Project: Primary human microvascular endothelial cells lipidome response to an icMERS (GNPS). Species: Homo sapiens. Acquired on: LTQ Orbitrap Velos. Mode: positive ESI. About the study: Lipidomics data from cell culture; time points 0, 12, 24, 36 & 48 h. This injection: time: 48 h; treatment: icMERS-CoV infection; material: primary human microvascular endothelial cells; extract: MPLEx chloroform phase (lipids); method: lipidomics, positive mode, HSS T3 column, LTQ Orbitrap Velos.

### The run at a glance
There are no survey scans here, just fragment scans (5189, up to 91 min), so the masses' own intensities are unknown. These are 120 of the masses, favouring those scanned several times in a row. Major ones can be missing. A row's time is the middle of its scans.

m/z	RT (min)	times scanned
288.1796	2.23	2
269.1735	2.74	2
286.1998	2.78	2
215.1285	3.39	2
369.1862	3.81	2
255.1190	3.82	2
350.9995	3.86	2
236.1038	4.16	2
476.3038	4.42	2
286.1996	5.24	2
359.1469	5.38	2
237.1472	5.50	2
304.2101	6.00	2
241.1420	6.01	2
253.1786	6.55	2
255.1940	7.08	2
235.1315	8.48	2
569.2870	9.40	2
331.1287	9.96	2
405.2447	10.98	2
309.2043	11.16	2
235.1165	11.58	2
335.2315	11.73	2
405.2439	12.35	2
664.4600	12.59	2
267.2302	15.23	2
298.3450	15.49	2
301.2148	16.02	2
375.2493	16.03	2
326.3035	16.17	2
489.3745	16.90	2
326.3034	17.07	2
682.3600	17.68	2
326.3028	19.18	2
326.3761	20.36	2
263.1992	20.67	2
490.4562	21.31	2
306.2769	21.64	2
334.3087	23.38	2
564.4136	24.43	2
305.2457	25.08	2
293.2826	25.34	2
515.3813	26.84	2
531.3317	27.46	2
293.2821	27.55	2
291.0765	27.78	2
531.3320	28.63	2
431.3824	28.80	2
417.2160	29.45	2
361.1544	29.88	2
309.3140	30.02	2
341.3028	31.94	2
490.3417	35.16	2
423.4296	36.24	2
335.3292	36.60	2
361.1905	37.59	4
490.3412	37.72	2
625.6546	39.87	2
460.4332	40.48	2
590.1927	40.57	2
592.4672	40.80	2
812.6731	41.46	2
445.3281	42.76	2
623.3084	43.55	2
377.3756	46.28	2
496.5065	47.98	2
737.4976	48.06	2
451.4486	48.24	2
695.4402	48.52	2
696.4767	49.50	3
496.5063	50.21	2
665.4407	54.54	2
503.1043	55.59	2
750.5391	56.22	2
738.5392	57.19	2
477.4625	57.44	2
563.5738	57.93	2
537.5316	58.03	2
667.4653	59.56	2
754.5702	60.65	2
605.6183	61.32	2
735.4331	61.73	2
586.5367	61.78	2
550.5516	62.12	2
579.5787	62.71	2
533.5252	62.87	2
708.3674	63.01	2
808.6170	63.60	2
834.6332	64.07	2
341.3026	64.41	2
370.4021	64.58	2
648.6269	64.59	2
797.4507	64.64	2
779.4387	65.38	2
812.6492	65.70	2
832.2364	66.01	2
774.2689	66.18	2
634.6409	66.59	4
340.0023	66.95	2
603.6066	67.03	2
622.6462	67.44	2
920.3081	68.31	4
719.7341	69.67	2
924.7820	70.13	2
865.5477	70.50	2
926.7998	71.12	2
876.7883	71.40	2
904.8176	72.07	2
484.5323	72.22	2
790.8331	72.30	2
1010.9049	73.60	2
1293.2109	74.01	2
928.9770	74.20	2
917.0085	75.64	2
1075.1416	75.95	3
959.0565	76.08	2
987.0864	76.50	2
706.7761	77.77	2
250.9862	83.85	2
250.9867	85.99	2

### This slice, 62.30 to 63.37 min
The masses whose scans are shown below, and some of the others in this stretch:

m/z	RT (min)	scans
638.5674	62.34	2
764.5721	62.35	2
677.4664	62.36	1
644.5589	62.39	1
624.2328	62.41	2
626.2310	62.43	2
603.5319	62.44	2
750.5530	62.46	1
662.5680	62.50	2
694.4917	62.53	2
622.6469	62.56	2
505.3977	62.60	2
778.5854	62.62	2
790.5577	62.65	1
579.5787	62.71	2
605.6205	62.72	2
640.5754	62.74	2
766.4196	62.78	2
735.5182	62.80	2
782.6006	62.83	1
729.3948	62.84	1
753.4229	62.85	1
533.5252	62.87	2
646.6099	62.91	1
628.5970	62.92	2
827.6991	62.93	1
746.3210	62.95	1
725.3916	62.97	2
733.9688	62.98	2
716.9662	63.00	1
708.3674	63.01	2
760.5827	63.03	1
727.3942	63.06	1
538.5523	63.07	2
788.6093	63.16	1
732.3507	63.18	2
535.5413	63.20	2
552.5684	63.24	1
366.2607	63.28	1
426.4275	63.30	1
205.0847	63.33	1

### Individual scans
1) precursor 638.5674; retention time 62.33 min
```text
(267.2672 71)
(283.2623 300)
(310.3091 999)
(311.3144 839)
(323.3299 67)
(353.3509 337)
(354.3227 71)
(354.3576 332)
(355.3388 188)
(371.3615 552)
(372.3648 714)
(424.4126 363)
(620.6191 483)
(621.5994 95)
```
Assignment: Best ion formula, uncertain: C39H76NO5+.

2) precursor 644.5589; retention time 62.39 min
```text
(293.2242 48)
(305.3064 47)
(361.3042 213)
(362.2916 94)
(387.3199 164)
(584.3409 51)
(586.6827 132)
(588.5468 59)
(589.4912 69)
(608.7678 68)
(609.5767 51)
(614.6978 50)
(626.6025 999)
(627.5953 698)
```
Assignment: Best ion formula, uncertain: C41H74NO4+. A better scan would help confirm this.

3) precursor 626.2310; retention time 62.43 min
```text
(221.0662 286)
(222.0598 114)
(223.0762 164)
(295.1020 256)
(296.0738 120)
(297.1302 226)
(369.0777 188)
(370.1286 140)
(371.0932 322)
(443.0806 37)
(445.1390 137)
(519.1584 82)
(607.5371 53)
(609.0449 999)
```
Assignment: Likely siloxane background ion. A better scan would help confirm this.

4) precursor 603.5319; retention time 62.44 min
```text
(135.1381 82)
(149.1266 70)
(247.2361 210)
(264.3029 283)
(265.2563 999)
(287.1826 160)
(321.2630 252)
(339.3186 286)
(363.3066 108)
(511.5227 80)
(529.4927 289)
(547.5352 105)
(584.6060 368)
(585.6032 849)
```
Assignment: The ion is C39H71O4+. A better scan would help confirm this.

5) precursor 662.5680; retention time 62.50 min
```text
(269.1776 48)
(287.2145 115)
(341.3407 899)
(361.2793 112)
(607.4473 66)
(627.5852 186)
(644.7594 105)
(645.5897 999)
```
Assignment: The ion is C41H76NO5+. A better scan would help confirm this. Some main peaks are unassigned, so the spectrum may be mixed.

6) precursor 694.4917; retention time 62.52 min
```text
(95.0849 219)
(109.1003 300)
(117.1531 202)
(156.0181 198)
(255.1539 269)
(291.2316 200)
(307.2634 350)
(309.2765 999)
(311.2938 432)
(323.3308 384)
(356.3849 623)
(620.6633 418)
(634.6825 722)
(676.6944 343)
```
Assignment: Fragments with one fitting formula: 109.1003 C8H13+, 95.0849 C7H11+.

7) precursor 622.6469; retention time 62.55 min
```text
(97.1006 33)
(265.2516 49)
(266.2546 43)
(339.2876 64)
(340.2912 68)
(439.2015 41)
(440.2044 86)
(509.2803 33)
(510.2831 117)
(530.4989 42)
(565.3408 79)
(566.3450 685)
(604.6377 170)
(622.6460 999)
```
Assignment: Best ion formula, uncertain: C41H84NO2+. A better scan would help confirm this.

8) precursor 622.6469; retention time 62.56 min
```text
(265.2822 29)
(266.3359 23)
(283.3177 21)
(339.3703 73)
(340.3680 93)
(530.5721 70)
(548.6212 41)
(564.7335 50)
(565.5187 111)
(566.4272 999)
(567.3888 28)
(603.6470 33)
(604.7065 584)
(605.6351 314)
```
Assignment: Best ion formula, uncertain: C41H84NO2+. A better scan would help confirm this. Some main peaks are unassigned, so the spectrum may be mixed.

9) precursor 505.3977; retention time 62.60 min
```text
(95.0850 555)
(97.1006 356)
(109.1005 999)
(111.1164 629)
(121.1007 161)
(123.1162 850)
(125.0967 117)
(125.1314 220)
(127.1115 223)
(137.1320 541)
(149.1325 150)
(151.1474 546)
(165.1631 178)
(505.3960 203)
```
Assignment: Fragments with one fitting formula: 165.1631 C12H21+, 151.1474 C11H19+, 149.1325 C11H17+, 137.1320 C10H17+, 127.1115 C8H15O+, 125.1314 C9H17+, 123.1162 C9H15+, 121.1007 C9H13+, 111.1164 C8H15+, 109.1005 C8H13+, 97.1006 C7H13+, 95.0850 C7H11+. Candidate ion formulas, none certain: C28H58O5P+, score 0.12.

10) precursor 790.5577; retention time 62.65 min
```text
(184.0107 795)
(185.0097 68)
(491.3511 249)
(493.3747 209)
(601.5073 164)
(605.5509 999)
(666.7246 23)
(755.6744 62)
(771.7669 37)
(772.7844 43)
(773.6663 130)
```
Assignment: [M+H]+ of PS 36:1, C42H80NO10P (rule-based lipid annotation).
Annotated peaks: 493.3747 C29H51NO5+•

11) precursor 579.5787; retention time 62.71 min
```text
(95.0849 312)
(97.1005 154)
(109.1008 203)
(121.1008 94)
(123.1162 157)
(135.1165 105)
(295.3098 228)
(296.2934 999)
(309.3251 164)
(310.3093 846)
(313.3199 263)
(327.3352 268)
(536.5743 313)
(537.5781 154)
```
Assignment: Tentatively N-[2-(heptadecanoylamino)ethyl]octadecanamide, CCCCCCCCCCCCCCCCCC(=O)NCCNC(=O)CCCCCCCCCCCCCCCC or a related isomer (C37H74N2O2, [M+H]+).
Annotated peaks: 95.0849 C7H11+; 97.1005 C7H13+; 109.1008 C8H13+; 121.1008 C9H13+; 123.1162 C9H15+; 135.1165 C10H15+; 295.3098 C19H39N2+; 296.2934 C19H38NO+; 309.3251 C20H41N2+; 310.3093 C20H40NO+; 313.3199 C19H41N2O+; 327.3352 C20H43N2O+; 536.5743 C36H74NO+ (HNCO lost)

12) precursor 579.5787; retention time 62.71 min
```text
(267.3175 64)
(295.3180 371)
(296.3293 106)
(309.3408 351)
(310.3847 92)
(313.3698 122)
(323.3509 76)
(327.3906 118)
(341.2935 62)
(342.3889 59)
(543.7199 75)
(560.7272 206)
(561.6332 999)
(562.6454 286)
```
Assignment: Best ion formula, uncertain: C37H75N2O2+. A better scan would help confirm this.

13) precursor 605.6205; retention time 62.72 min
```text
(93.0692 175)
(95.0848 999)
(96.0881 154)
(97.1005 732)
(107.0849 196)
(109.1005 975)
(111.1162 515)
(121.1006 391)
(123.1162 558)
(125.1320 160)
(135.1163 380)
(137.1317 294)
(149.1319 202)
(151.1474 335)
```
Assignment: Best ion formula, uncertain: C41H81O2+.
Annotated peaks: 93.0692 C7H9+; 95.0848 C7H11+; 97.1005 C7H13+; 107.0849 C8H11+; 109.1005 C8H13+; 111.1162 C8H15+; 121.1006 C9H13+; 123.1162 C9H15+; 125.1320 C9H17+; 135.1163 C10H15+; 137.1317 C10H17+; 149.1319 C11H17+; 151.1474 C11H19+

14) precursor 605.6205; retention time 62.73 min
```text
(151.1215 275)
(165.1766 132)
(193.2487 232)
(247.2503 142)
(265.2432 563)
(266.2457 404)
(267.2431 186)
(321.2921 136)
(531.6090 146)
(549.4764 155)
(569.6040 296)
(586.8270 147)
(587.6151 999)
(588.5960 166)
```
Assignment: Best ion formula, uncertain: C41H81O2+. A better scan would help confirm this.

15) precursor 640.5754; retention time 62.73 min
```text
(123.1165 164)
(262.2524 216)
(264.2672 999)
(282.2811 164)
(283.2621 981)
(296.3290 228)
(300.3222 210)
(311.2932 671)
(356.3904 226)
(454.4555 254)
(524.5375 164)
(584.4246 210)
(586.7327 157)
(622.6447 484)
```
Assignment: Fragments with one fitting formula: 123.1165 C9H15+. Candidate ion formulas, none certain: C39H79NO3P+, score 0.10.

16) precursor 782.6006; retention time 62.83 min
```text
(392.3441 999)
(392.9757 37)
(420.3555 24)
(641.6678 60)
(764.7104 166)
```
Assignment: Likely the lipid PE 40:2 (C45H86NO8P, [M+H-H2O]+).

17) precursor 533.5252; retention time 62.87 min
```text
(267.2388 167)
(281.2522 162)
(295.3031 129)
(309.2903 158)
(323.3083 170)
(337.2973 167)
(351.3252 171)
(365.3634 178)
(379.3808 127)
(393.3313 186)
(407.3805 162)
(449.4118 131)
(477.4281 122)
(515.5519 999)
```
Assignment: The ion is C36H69O2+. A better scan would help confirm this. Some main peaks are unassigned, so the spectrum may be mixed.

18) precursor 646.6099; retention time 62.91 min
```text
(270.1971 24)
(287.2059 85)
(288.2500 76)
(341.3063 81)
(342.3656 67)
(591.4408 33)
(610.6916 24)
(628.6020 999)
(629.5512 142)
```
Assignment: Best ion formula, uncertain: C42H80NO3+.
Annotated peaks: 628.6020 C42H78NO2+ (H2O lost)

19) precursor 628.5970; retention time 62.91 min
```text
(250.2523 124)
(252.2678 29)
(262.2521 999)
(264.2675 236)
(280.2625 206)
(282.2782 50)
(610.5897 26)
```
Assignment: The ion is C42H78NO2+.
Annotated peaks: 250.2523 C17H32N+; 262.2521 C18H32N+; 264.2675 C18H34N+; 280.2625 C18H34NO+; 282.2782 C18H36NO+

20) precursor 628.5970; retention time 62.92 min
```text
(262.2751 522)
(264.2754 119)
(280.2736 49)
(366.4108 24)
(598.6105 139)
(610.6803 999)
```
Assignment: The ion is C42H78NO2+. A better scan would help confirm this. Some main peaks are unassigned, so the spectrum may be mixed.

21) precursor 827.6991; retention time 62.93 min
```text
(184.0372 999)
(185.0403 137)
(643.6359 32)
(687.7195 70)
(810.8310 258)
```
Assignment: Best ion formula, uncertain: C48H95N2O8+. A better scan would help confirm this.

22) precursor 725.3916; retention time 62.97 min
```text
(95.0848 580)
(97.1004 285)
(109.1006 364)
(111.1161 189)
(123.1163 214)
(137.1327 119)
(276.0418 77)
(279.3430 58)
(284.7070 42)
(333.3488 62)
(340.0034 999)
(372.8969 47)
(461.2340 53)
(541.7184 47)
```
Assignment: Fragments with one fitting formula: 123.1163 C9H15+, 111.1161 C8H15+, 109.1006 C8H13+, 97.1004 C7H13+, 95.0848 C7H11+.

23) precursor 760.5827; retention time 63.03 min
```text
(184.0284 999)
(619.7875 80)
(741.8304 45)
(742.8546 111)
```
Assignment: Best ion formula, uncertain: C42H83NO8P+. A better scan would help confirm this.
Annotated peaks: 184.0284 C8H9O3P+•

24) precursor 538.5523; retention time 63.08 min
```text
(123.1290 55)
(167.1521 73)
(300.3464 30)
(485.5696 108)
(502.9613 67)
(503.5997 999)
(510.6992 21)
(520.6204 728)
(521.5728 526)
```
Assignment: Best ion formula, uncertain: C35H72NO2+. A better scan would help confirm this. Some main peaks are unassigned, so the spectrum may be mixed.

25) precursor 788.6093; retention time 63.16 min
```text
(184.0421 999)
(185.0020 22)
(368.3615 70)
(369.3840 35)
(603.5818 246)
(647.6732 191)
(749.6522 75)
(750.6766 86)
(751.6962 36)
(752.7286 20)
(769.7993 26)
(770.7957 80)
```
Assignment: Best ion formula, uncertain: C44H87NO8P+. A better scan would help confirm this.
Annotated peaks: 603.5818 C37H80O3P+

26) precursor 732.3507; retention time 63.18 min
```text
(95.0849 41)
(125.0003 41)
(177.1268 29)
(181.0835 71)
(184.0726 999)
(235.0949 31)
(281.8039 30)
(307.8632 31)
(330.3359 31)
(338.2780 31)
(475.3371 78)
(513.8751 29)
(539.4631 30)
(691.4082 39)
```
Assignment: Candidate ion formulas, none certain: C36H55NNaO13+, score 0.10.

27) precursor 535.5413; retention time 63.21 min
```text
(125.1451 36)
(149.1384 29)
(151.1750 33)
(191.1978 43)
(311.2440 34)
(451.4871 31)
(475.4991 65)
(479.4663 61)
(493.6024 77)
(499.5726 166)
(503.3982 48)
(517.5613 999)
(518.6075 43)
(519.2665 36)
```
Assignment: Best ion formula, uncertain: C36H71O2+. This ion alone may not settle the call.

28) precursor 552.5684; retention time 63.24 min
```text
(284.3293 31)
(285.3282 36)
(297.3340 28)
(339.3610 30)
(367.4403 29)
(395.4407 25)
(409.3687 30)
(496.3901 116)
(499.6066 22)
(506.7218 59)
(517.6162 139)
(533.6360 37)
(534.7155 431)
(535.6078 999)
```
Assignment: Best ion formula, uncertain: C36H74NO2+.

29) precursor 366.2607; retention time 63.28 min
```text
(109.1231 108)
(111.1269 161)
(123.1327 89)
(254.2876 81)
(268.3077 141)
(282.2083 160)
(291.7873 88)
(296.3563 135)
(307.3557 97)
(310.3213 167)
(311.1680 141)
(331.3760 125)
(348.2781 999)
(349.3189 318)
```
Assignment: Best ion formula, uncertain: C21H36NO4+. A better scan would help confirm this.

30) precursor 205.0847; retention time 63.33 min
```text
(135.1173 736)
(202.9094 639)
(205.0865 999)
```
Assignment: Best ion formula, uncertain: C12H13O3+. A better scan would help confirm this.

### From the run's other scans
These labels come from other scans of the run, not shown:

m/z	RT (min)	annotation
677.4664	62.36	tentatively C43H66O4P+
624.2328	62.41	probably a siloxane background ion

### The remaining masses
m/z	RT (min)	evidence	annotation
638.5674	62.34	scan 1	tentatively C39H76NO5+
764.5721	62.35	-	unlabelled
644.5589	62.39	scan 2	tentatively C41H74NO4+
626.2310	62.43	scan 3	probably a siloxane background ion
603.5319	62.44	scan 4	probably C39H71O4+
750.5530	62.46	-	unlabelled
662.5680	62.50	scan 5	probably C41H76NO5+ (the spectrum may be mixed)
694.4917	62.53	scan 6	unlabelled
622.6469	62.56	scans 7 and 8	tentatively C41H84NO2+
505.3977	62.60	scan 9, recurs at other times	unlabelled (perhaps background, or a peak's tail)
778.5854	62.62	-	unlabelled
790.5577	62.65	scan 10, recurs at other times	PS 36:1, C42H80NO10P [M+H]+ (perhaps background, or a peak's tail)
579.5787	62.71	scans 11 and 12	tentatively N-[2-(heptadecanoylamino)ethyl]octadecanamide or an isomer, C37H74N2O2 [M+H]+, usually a lab contaminant
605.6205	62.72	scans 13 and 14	tentatively C41H81O2+
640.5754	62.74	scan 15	unlabelled
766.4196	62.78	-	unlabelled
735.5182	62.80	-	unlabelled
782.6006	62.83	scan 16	likely PE 40:2, C45H86NO8P [M+H-H2O]+
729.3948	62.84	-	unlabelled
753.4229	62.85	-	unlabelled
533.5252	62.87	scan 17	probably C36H69O2+ (the spectrum may be mixed)
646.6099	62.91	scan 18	tentatively C42H80NO3+
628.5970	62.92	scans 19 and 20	C42H78NO2+
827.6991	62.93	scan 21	tentatively C48H95N2O8+
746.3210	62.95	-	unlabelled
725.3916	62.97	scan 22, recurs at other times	unlabelled (perhaps background, or a peak's tail)
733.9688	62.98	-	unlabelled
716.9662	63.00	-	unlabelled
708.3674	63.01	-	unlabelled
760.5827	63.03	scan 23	tentatively C42H83NO8P+
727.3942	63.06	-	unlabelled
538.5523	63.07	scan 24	tentatively C35H72NO2+ (the spectrum may be mixed)
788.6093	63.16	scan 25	tentatively C44H87NO8P+
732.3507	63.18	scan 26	unlabelled
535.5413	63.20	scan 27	tentatively C36H71O2+
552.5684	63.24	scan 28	tentatively C36H74NO2+
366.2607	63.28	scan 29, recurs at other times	tentatively C21H36NO4+ (perhaps background, or a peak's tail)
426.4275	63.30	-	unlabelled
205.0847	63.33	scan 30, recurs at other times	tentatively C12H13O3+ (perhaps background, or a peak's tail)